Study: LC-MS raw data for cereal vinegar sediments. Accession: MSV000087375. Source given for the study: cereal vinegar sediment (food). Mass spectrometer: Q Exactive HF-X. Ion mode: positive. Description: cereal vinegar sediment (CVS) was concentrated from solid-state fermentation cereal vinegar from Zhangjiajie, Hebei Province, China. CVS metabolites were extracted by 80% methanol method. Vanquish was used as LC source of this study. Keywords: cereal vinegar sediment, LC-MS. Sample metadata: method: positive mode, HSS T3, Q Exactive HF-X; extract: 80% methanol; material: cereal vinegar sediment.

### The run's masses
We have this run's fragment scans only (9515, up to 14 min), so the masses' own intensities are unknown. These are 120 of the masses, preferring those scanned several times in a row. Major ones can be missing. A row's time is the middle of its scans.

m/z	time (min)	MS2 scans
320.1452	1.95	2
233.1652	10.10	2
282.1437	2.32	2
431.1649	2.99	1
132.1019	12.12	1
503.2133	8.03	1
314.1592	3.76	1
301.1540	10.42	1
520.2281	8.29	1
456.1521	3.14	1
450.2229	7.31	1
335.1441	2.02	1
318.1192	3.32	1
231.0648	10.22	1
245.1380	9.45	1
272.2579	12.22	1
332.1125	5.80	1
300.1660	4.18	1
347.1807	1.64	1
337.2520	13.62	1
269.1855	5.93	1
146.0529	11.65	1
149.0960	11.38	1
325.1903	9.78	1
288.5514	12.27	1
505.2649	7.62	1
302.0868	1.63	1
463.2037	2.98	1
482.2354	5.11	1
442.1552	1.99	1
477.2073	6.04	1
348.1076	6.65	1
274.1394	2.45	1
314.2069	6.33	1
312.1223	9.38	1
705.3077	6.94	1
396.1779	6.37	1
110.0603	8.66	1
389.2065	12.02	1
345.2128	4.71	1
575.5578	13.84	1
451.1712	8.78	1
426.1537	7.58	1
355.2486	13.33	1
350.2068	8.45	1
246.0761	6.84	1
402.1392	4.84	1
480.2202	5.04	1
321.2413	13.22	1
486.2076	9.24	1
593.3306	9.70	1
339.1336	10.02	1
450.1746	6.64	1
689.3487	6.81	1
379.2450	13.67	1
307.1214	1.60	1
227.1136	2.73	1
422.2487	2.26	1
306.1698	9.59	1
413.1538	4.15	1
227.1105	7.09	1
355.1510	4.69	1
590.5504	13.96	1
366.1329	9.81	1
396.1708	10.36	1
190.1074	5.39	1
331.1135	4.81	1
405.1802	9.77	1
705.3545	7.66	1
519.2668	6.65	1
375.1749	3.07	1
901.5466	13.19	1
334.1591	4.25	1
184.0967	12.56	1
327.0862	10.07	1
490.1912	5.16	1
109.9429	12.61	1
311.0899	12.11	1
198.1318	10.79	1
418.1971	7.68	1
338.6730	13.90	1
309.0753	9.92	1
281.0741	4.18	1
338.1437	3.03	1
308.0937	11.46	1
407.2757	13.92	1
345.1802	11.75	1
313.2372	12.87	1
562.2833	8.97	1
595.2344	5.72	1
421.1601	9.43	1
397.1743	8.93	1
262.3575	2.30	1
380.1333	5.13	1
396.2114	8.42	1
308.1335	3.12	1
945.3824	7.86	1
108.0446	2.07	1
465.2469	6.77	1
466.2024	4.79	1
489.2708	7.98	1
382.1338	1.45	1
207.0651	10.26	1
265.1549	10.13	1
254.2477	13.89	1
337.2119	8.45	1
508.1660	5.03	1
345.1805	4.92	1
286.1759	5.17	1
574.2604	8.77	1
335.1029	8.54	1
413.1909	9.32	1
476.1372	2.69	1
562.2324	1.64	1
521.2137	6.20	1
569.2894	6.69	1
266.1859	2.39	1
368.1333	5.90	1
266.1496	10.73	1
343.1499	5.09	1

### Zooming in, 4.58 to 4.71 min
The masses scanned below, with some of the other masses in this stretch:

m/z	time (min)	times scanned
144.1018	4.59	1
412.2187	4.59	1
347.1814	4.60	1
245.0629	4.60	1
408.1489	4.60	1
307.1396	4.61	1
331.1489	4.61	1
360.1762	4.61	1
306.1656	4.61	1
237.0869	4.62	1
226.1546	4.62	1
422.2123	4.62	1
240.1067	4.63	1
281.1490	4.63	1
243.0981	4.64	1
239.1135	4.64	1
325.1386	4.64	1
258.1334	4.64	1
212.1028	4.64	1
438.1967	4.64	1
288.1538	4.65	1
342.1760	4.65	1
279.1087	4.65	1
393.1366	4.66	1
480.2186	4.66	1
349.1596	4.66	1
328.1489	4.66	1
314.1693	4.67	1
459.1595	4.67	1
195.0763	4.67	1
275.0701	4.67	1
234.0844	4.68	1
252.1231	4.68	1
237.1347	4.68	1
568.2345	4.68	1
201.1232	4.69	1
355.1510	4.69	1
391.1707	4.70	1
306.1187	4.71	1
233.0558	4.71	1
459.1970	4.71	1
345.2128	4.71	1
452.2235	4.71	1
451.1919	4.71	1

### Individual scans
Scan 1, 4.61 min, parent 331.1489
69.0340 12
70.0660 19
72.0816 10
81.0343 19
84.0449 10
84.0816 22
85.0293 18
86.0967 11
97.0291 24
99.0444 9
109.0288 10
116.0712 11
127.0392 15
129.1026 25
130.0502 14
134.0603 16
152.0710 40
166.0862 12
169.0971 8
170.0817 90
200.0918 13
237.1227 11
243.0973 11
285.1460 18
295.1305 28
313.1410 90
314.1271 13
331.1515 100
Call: Tentative composition C14H23N2O7+. Estimated probability 0.56.
Annotated peaks:
  331.1515 precursor
  313.1410 C14H21N2O6+ (loss of H2O)
  295.1305 C14H19N2O5+ (loss of 2 H2O)
  285.1460 C13H21N2O5+ (loss of CH2O2)
  200.0918 C9H14NO4+ (loss of C5H9NO3)
  170.0817 C8H12NO3+ (loss of C6H11NO4)
  169.0971 C8H13N2O2+ (loss of C6H10O5)
  166.0862 C9H12NO2+ (loss of C5H11NO5)
  152.0710 C8H10NO2+ (loss of C6H13NO5)
  134.0603 C8H8NO+ (loss of C6H15NO6)
  130.0502 C5H8NO3+
  129.1026 C6H13N2O+
  127.0392 C6H7O3+
  116.0712 C5H10NO2+
  109.0288 C6H5O2+
  99.0444 C5H7O2+
  97.0291 C5H5O2+
  86.0967 C5H12N+
  85.0293 C4H5O2+
  84.0816 C5H10N+
  84.0449 C4H6NO+
  81.0343 C5H5O+
  72.0816 C4H10N+
  70.0660 C4H8N+
  69.0340 C4H5O+

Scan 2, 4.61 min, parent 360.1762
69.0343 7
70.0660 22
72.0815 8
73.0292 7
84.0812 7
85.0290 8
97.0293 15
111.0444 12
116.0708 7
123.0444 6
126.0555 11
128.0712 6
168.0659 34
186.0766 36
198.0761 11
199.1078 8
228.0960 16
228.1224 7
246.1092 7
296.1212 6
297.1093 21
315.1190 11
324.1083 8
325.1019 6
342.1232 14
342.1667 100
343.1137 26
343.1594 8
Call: Composition C15H26N3O7+; not identified further. This ion alone may not settle the call. Estimated probability 0.93.
Annotated peaks:
  342.1667 C15H24N3O6+ (loss of H2O)
  315.1190 C13H19N2O7+ (loss of C2H7N)
  297.1093 C13H17N2O6+
  246.1092 C9H16N3O5+ (loss of C6H10O2)
  199.1078 C9H15N2O3+ (loss of C6H11NO4)
  198.0761 C9H12NO4+ (loss of C6H14N2O3)
  186.0766 C8H12NO4+ (loss of C7H14N2O3)
  168.0659 C8H10NO3+ (loss of C7H16N2O4)
  128.0712 C6H10NO2+
  126.0555 C6H8NO2+
  123.0444 C7H7O2+
  116.0708 C5H10NO2+
  111.0444 C6H7O2+
  97.0293 C5H5O2+
  85.0290 C4H5O2+
  84.0812 C5H10N+
  73.0292 C3H5O2+
  72.0815 C4H10N+
  70.0660 C4H8N+
  69.0343 C4H5O+

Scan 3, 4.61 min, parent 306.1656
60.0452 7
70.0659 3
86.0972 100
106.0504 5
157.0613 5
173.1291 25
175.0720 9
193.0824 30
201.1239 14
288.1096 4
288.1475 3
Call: Likely formula C12H23N3O6 ([M+H]+, ion C12H24N3O6+). Estimated probability 0.97. Class: Polypeptides.
Ranked candidates for C12H23N3O6 [M+H]+:
  Leu-Ser-Ser, CC(C)CC(N)C(=O)NC(CO)C(=O)NC(CO)C(=O)O 0.39
  Ile-Ser-Ser, CCC(C)C(N)C(=O)NC(CO)C(=O)NC(CO)C(=O)O 0.08
  none of these 0.53
Annotated peaks:
  201.1239 C9H17N2O3+ (loss of C3H7NO3)
  193.0824 C6H13N2O5+ (loss of C6H11NO)
  175.0720 C6H11N2O4+ (loss of C6H13NO2)
  173.1291 C8H17N2O2+ (loss of C4H7NO4)
  157.0613 C6H9N2O3+ (loss of C6H15NO3)
  106.0504 C3H8NO3+
  86.0972 C5H12N+
  60.0452 C2H6NO+

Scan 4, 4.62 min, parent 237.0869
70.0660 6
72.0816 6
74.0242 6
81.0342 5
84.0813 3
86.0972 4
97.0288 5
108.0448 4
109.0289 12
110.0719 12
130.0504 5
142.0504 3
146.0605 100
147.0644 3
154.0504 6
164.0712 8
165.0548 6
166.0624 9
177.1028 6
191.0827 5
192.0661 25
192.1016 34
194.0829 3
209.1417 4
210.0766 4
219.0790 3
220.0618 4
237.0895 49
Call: Likely formula C11H12N2O4 ([M+H]+, ion C11H13N2O4+). Estimated probability 0.78.
Annotated peaks:
  237.0895 precursor
  220.0618 C11H10NO4+ (loss of NH3)
  210.0766 C10H12NO4+ (loss of HCN)
  192.0661 C10H10NO3+ (loss of CH3NO)
  191.0827 C10H11N2O2+ (loss of CH2O2)
  165.0548 C9H9O3+ (loss of C2H4N2O)
  164.0712 C9H10NO2+ (loss of C2H3NO2)
  154.0504 C7H8NO3+ (loss of C4H5NO)
  146.0605 C9H8NO+ (loss of C2H5NO3)
  130.0504 C5H8NO3+ (loss of C6H5NO)
  109.0289 C6H5O2+ (loss of C5H8N2O2)
  108.0448 C6H6NO+ (loss of C5H7NO3)
  97.0288 C5H5O2+ (loss of C6H8N2O2)
  81.0342 C5H5O+ (loss of C6H8N2O3)
  74.0242 C2H4NO2+ (loss of C9H9NO2)
  70.0660 C4H8N+ (loss of C7H5NO4)

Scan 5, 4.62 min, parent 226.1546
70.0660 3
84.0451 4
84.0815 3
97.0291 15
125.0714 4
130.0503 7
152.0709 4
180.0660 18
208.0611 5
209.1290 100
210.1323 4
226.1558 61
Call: Likely formula C11H19N3O2 ([M+H]+, ion C11H20N3O2+). Estimated probability 0.92. Class: Carboxylic acids and derivatives.
Ranked candidates for C11H19N3O2 [M+H]+:
  NCCCCC1NC(=O)C2CCCN2C1=O 0.40
  none of these 0.60
Annotated peaks:
  226.1558 precursor
  209.1290 C11H17N2O2+ (loss of NH3)
  97.0291 C5H5O2+ (loss of C6H15N3)

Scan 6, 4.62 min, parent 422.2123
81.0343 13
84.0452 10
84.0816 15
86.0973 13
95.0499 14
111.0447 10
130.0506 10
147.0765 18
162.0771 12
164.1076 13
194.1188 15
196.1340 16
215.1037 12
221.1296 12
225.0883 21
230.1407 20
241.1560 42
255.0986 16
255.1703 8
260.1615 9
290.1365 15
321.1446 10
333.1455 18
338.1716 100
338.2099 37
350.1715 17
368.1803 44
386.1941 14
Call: Likely formula C17H31N3O9 ([M+H]+, ion C17H32N3O9+). Estimated probability 0.81.
Annotated peaks:
  386.1941 C17H28N3O7+ (loss of 2 H2O)
  350.1715 C17H24N3O5+
  338.1716 C16H24N3O5+
  333.1455 C17H21N2O5+
  290.1365 C11H20N3O6+ (loss of C6H12O3)
  260.1615 C11H22N3O4+ (loss of C6H10O5)
  241.1560 C12H21N2O3+ (loss of C5H11NO6)
  230.1407 C11H20NO4+ (loss of C6H12N2O5)
  225.0883 C10H13N2O4+
  221.1296 C12H17N2O2+
  215.1037 C9H15N2O4+
  196.1340 C11H18NO2+
  194.1188 C11H16NO2+
  164.1076 C10H14NO+
  162.0771 C6H12NO4+
  147.0765 C5H11N2O3+
  130.0506 C5H8NO3+
  111.0447 C6H7O2+
  95.0499 C6H7O+
  86.0973 C5H12N+
  84.0816 C5H10N+
  84.0452 C4H6NO+
  81.0343 C5H5O+

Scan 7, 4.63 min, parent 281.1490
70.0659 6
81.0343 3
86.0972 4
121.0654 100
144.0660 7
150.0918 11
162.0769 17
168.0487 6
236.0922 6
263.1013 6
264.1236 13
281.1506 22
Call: Likely formula C14H20N2O4 ([M+H]+, ion C14H21N2O4+). Estimated probability 0.72.
Annotated peaks:
  281.1506 precursor
  264.1236 C14H18NO4+ (loss of NH3)
  236.0922 C12H14NO4+ (loss of C2H7N)
  162.0769 C6H12NO4+ (loss of C8H9N)
  150.0918 C9H12NO+ (loss of C5H9NO3)
  144.0660 C6H10NO3+ (loss of C8H11NO)
  121.0654 C8H9O+ (loss of C6H12N2O3)
  86.0972 C5H12N+ (loss of C9H9NO4)
  70.0659 C4H8N+

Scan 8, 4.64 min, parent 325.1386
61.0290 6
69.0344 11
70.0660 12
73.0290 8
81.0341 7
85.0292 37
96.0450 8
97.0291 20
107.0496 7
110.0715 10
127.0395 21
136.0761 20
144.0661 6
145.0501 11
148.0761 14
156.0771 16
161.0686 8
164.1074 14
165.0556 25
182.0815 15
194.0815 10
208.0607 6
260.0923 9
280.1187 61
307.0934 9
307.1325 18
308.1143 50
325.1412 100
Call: Composition C15H21N2O6+; not identified further. Estimated probability 0.99. Class: Carboxylic acids and derivatives.
Annotated peaks:
  325.1412 precursor
  308.1143 C15H18NO6+ (loss of NH3)
  280.1187 C14H18NO5+ (loss of CH3NO)
  260.0923 C14H14NO4+
  208.0607 C10H10NO4+ (loss of C5H11NO2)
  194.0815 C10H12NO3+ (loss of C5H9NO3)
  182.0815 C9H12NO3+ (loss of C6H9NO3)
  165.0556 C9H9O3+ (loss of C6H12N2O3)
  164.1074 C10H14NO+ (loss of C5H7NO5)
  148.0761 C9H10NO+ (loss of C6H11NO5)
  145.0501 C6H9O4+ (loss of C9H12N2O2)
  144.0661 C6H10NO3+ (loss of C9H11NO3)
  136.0761 C8H10NO+ (loss of C7H11NO5)
  127.0395 C6H7O3+ (loss of C9H14N2O3)
  107.0496 C7H7O+
  97.0291 C5H5O2+
  96.0450 C5H6NO+
  85.0292 C4H5O2+
  81.0341 C5H5O+
  73.0290 C3H5O2+
  70.0660 C4H8N+
  69.0344 C4H5O+
  61.0290 C2H5O2+

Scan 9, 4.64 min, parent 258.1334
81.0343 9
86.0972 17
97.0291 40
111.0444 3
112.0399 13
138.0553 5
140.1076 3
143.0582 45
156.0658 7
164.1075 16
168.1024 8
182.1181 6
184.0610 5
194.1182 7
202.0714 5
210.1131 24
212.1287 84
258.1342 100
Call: Composition C12H20NO5+; not identified further. Estimated probability 0.99. Class: Carboxylic acids and derivatives.
Annotated peaks:
  258.1342 precursor
  212.1287 C11H18NO3+ (loss of CH2O2)
  210.1131 C11H16NO3+ (loss of CH4O2)
  202.0714 C8H12NO5+ (loss of C4H8)
  194.1182 C11H16NO2+ (loss of CH2O2 + H2O)
  184.0610 C8H10NO4+ (loss of C4H10O)
  182.1181 C10H16NO2+ (loss of C2H4O3)
  168.1024 C9H14NO2+ (loss of C3H6O3)
  164.1075 C10H14NO+ (loss of C2H6O4)
  156.0658 C7H10NO3+ (loss of C5H10O2)
  138.0553 C7H8NO2+ (loss of C5H12O3)
  112.0399 C5H6NO2+ (loss of C7H14O3)
  97.0291 C5H5O2+ (loss of C7H15NO3)
  86.0972 C5H12N+ (loss of C7H8O5)
  81.0343 C5H5O+ (loss of C7H15NO4)

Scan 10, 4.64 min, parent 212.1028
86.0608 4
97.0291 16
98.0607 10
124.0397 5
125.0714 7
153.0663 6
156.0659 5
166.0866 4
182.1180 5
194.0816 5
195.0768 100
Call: Composition C9H14N3O3+; not identified further. Estimated probability 1.00.
Annotated peaks:
  195.0768 C9H11N2O3+ (loss of NH3)
  156.0659 C7H10NO3+ (loss of C2H4N2)
  153.0663 C7H9N2O2+ (loss of C2H5NO)
  125.0714 C6H9N2O+ (loss of C3H5NO2)
  124.0397 C6H6NO2+ (loss of C3H8N2O)
  98.0607 C5H8NO+ (loss of C4H6N2O2)
  97.0291 C5H5O2+ (loss of C4H9N3O)

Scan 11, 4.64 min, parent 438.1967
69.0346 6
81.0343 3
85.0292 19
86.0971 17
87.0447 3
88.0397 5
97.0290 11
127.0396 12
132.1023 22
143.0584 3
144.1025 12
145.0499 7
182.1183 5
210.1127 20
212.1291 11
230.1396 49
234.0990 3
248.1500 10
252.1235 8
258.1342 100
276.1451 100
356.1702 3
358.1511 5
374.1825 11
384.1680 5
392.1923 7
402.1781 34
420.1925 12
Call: Composition C18H32NO11+; not identified further. Estimated probability 0.96.
Annotated peaks:
  402.1781 C18H28NO9+ (loss of 2 H2O)
  392.1923 C17H30NO9+ (loss of CH2O2)
  384.1680 C18H26NO8+ (loss of 3 H2O)
  374.1825 C17H28NO8+ (loss of CH2O2 + H2O)
  358.1511 C16H24NO8+
  276.1451 C12H22NO6+ (loss of C6H10O5)
  258.1342 C12H20NO5+ (loss of C6H12O6)
  248.1500 C11H22NO5+ (loss of C7H10O6)
  230.1396 C11H20NO4+
  212.1291 C11H18NO3+
  210.1127 C11H16NO3+
  182.1183 C10H16NO2+
  145.0499 C6H9O4+
  144.1025 C7H14NO2+
  132.1023 C6H14NO2+
  127.0396 C6H7O3+
  97.0290 C5H5O2+
  88.0397 C3H6NO2+
  86.0971 C5H12N+
  85.0292 C4H5O2+
  69.0346 C4H5O+

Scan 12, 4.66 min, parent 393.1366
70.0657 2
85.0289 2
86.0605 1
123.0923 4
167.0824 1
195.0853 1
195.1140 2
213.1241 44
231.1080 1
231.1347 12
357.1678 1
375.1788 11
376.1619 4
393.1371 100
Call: Small ions: 123.0923 C7H11N2+, 70.0657 C4H8N+. No confident formula. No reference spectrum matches.

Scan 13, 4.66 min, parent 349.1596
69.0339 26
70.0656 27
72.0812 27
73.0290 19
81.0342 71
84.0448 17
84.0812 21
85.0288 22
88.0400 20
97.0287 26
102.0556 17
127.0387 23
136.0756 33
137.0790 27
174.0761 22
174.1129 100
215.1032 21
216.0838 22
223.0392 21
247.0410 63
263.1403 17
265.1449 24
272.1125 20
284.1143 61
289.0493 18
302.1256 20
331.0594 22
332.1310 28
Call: Tentative composition C14H25N2O8+. This ion alone may not settle the call. Estimated probability 0.63.
Annotated peaks:
  302.1256 C13H20NO7+ (loss of CH5NO)
  284.1143 C13H18NO6+
  215.1032 C9H15N2O4+ (loss of C5H10O4)
  174.1129 C8H16NO3+ (loss of C6H9NO5)
  174.0761 C7H12NO4+ (loss of C7H13NO4)
  136.0756 C8H10NO+
  127.0387 C6H7O3+
  102.0556 C4H8NO2+
  97.0287 C5H5O2+
  88.0400 C3H6NO2+
  85.0288 C4H5O2+
  84.0812 C5H10N+
  84.0448 C4H6NO+
  81.0342 C5H5O+
  73.0290 C3H5O2+
  72.0812 C4H10N+
  70.0656 C4H8N+
  69.0339 C4H5O+

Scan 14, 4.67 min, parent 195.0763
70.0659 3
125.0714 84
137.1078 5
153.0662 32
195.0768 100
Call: Composition C9H11N2O3+; not identified further. Estimated probability 1.00.
Annotated peaks:
  195.0768 precursor
  153.0662 C7H9N2O2+ (loss of C2H2O)
  125.0714 C6H9N2O+ (loss of C3H2O2)
  70.0659 C4H8N+ (loss of C5H3NO3)

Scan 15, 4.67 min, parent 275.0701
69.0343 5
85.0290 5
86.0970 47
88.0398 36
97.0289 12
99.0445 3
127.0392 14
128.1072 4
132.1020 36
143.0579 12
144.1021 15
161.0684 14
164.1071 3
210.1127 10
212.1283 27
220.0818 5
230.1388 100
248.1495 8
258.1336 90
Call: Small ions: 127.0392 C6H7O3+, 97.0289 C5H5O2+, 88.0398 C3H6NO2+, 86.0970 C5H12N+, 85.0290 C4H5O2+, 69.0343 C4H5O+. Possible markers: 86.0970 (leucine or isoleucine immonium). No confident formula. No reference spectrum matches.

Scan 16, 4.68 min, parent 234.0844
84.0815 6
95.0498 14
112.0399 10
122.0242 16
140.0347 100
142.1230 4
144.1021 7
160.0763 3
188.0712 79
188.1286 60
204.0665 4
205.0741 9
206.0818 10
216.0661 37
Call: Composition C9H13N3NaO3+; not identified further. This ion alone may not settle the call. Some main peaks are unassigned, so the spectrum may be mixed.

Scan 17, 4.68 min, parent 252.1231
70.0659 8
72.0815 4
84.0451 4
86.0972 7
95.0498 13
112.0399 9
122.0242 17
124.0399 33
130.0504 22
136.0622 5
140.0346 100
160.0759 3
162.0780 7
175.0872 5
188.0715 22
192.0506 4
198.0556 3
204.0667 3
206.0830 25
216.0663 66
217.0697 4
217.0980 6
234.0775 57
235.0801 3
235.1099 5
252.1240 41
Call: Composition C13H18NO4+; not identified further. Estimated probability 1.00.
Annotated peaks:
  252.1240 precursor
  206.0830 C11H12NO3+ (loss of C2H6O)
  188.0715 C11H10NO2+
  140.0346 C6H6NO3+ (loss of C7H12O)
  130.0504 C5H8NO3+ (loss of C8H10O)
  124.0399 C6H6NO2+ (loss of C7H12O2)
  122.0242 C6H4NO2+ (loss of C7H14O2)
  112.0399 C5H6NO2+ (loss of C8H12O2)
  95.0498 C6H7O+ (loss of C7H11NO3)
  86.0972 C5H12N+ (loss of C8H6O4)
  84.0451 C4H6NO+ (loss of C9H12O3)
  72.0815 C4H10N+ (loss of C9H8O4)
  70.0659 C4H8N+ (loss of C9H10O4)

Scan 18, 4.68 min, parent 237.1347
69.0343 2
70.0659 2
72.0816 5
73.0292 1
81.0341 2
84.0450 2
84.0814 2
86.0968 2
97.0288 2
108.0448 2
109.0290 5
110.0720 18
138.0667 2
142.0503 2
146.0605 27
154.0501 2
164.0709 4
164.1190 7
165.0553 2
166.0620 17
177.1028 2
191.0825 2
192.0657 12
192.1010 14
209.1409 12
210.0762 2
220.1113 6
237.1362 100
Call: Tentative composition C11H17N4O2+. Estimated probability 0.53.
Annotated peaks:
  237.1362 precursor
  209.1409 C10H17N4O+ (loss of CO)
  192.1010 C9H12N4O+•
  191.0825 C10H11N2O2+ (loss of CH6N2)
  177.1028 C10H13N2O+ (loss of CH4N2O)
  166.0620 C7H8N3O2+ (loss of C4H9N)
  164.1190 C9H14N3+ (loss of C2H3NO2)
  164.0709 C9H10NO2+ (loss of C2H7N3)
  146.0605 C9H8NO+ (loss of C2H9N3O)
  138.0667 C6H8N3O+ (loss of C5H9NO)
  110.0720 C5H8N3+ (loss of C6H9NO2)
  109.0290 C6H5O2+ (loss of C5H12N4)
  108.0448 C6H6NO+ (loss of C5H11N3O)
  97.0288 C5H5O2+ (loss of C6H12N4)
  86.0968 C5H12N+ (loss of C6H5N3O2)
  84.0814 C5H10N+ (loss of C6H7N3O2)
  84.0450 C4H6NO+ (loss of C7H11N3O)
  81.0341 C5H5O+ (loss of C6H12N4O)
  73.0292 C3H5O2+ (loss of C8H12N4)
  72.0816 C4H10N+ (loss of C7H7N3O2)
  70.0659 C4H8N+ (loss of C7H9N3O2)
  69.0343 C4H5O+ (loss of C7H12N4O)

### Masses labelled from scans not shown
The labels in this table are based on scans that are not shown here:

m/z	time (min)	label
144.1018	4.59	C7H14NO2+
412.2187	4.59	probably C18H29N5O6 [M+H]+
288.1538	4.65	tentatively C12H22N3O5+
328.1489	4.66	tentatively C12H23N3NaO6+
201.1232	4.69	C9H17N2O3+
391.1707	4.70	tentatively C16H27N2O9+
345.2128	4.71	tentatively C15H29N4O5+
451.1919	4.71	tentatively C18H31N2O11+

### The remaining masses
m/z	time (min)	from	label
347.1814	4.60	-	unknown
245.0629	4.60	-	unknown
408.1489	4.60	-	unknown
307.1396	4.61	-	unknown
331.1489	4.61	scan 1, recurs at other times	tentatively C14H23N2O7+ (perhaps background, or a peak's tail)
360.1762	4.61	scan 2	probably C15H26N3O7+
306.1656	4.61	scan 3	probably C12H23N3O6 [M+H]+
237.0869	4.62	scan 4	probably C11H12N2O4 [M+H]+
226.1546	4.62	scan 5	probably C11H19N3O2 [M+H]+
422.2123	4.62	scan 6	probably C17H31N3O9 [M+H]+
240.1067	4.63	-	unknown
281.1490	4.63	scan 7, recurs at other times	probably C14H20N2O4 [M+H]+ (perhaps background, or a peak's tail)
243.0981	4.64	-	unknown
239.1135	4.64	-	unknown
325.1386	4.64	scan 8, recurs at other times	C15H21N2O6+ (perhaps background, or a peak's tail)
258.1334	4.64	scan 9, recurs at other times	C12H20NO5+ (perhaps background, or a peak's tail)
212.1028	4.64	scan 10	C9H14N3O3+
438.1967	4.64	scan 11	C18H32NO11+
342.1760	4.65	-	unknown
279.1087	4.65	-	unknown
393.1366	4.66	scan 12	unknown
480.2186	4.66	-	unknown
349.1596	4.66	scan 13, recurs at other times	tentatively C14H25N2O8+ (perhaps background, or a peak's tail)
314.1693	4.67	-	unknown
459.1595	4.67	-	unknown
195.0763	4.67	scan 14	C9H11N2O3+
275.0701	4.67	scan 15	unknown
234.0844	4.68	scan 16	probably C9H13N3NaO3+ (the spectrum may be mixed)
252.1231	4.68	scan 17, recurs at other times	C13H18NO4+ (perhaps background, or a peak's tail)
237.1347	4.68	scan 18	tentatively C11H17N4O2+
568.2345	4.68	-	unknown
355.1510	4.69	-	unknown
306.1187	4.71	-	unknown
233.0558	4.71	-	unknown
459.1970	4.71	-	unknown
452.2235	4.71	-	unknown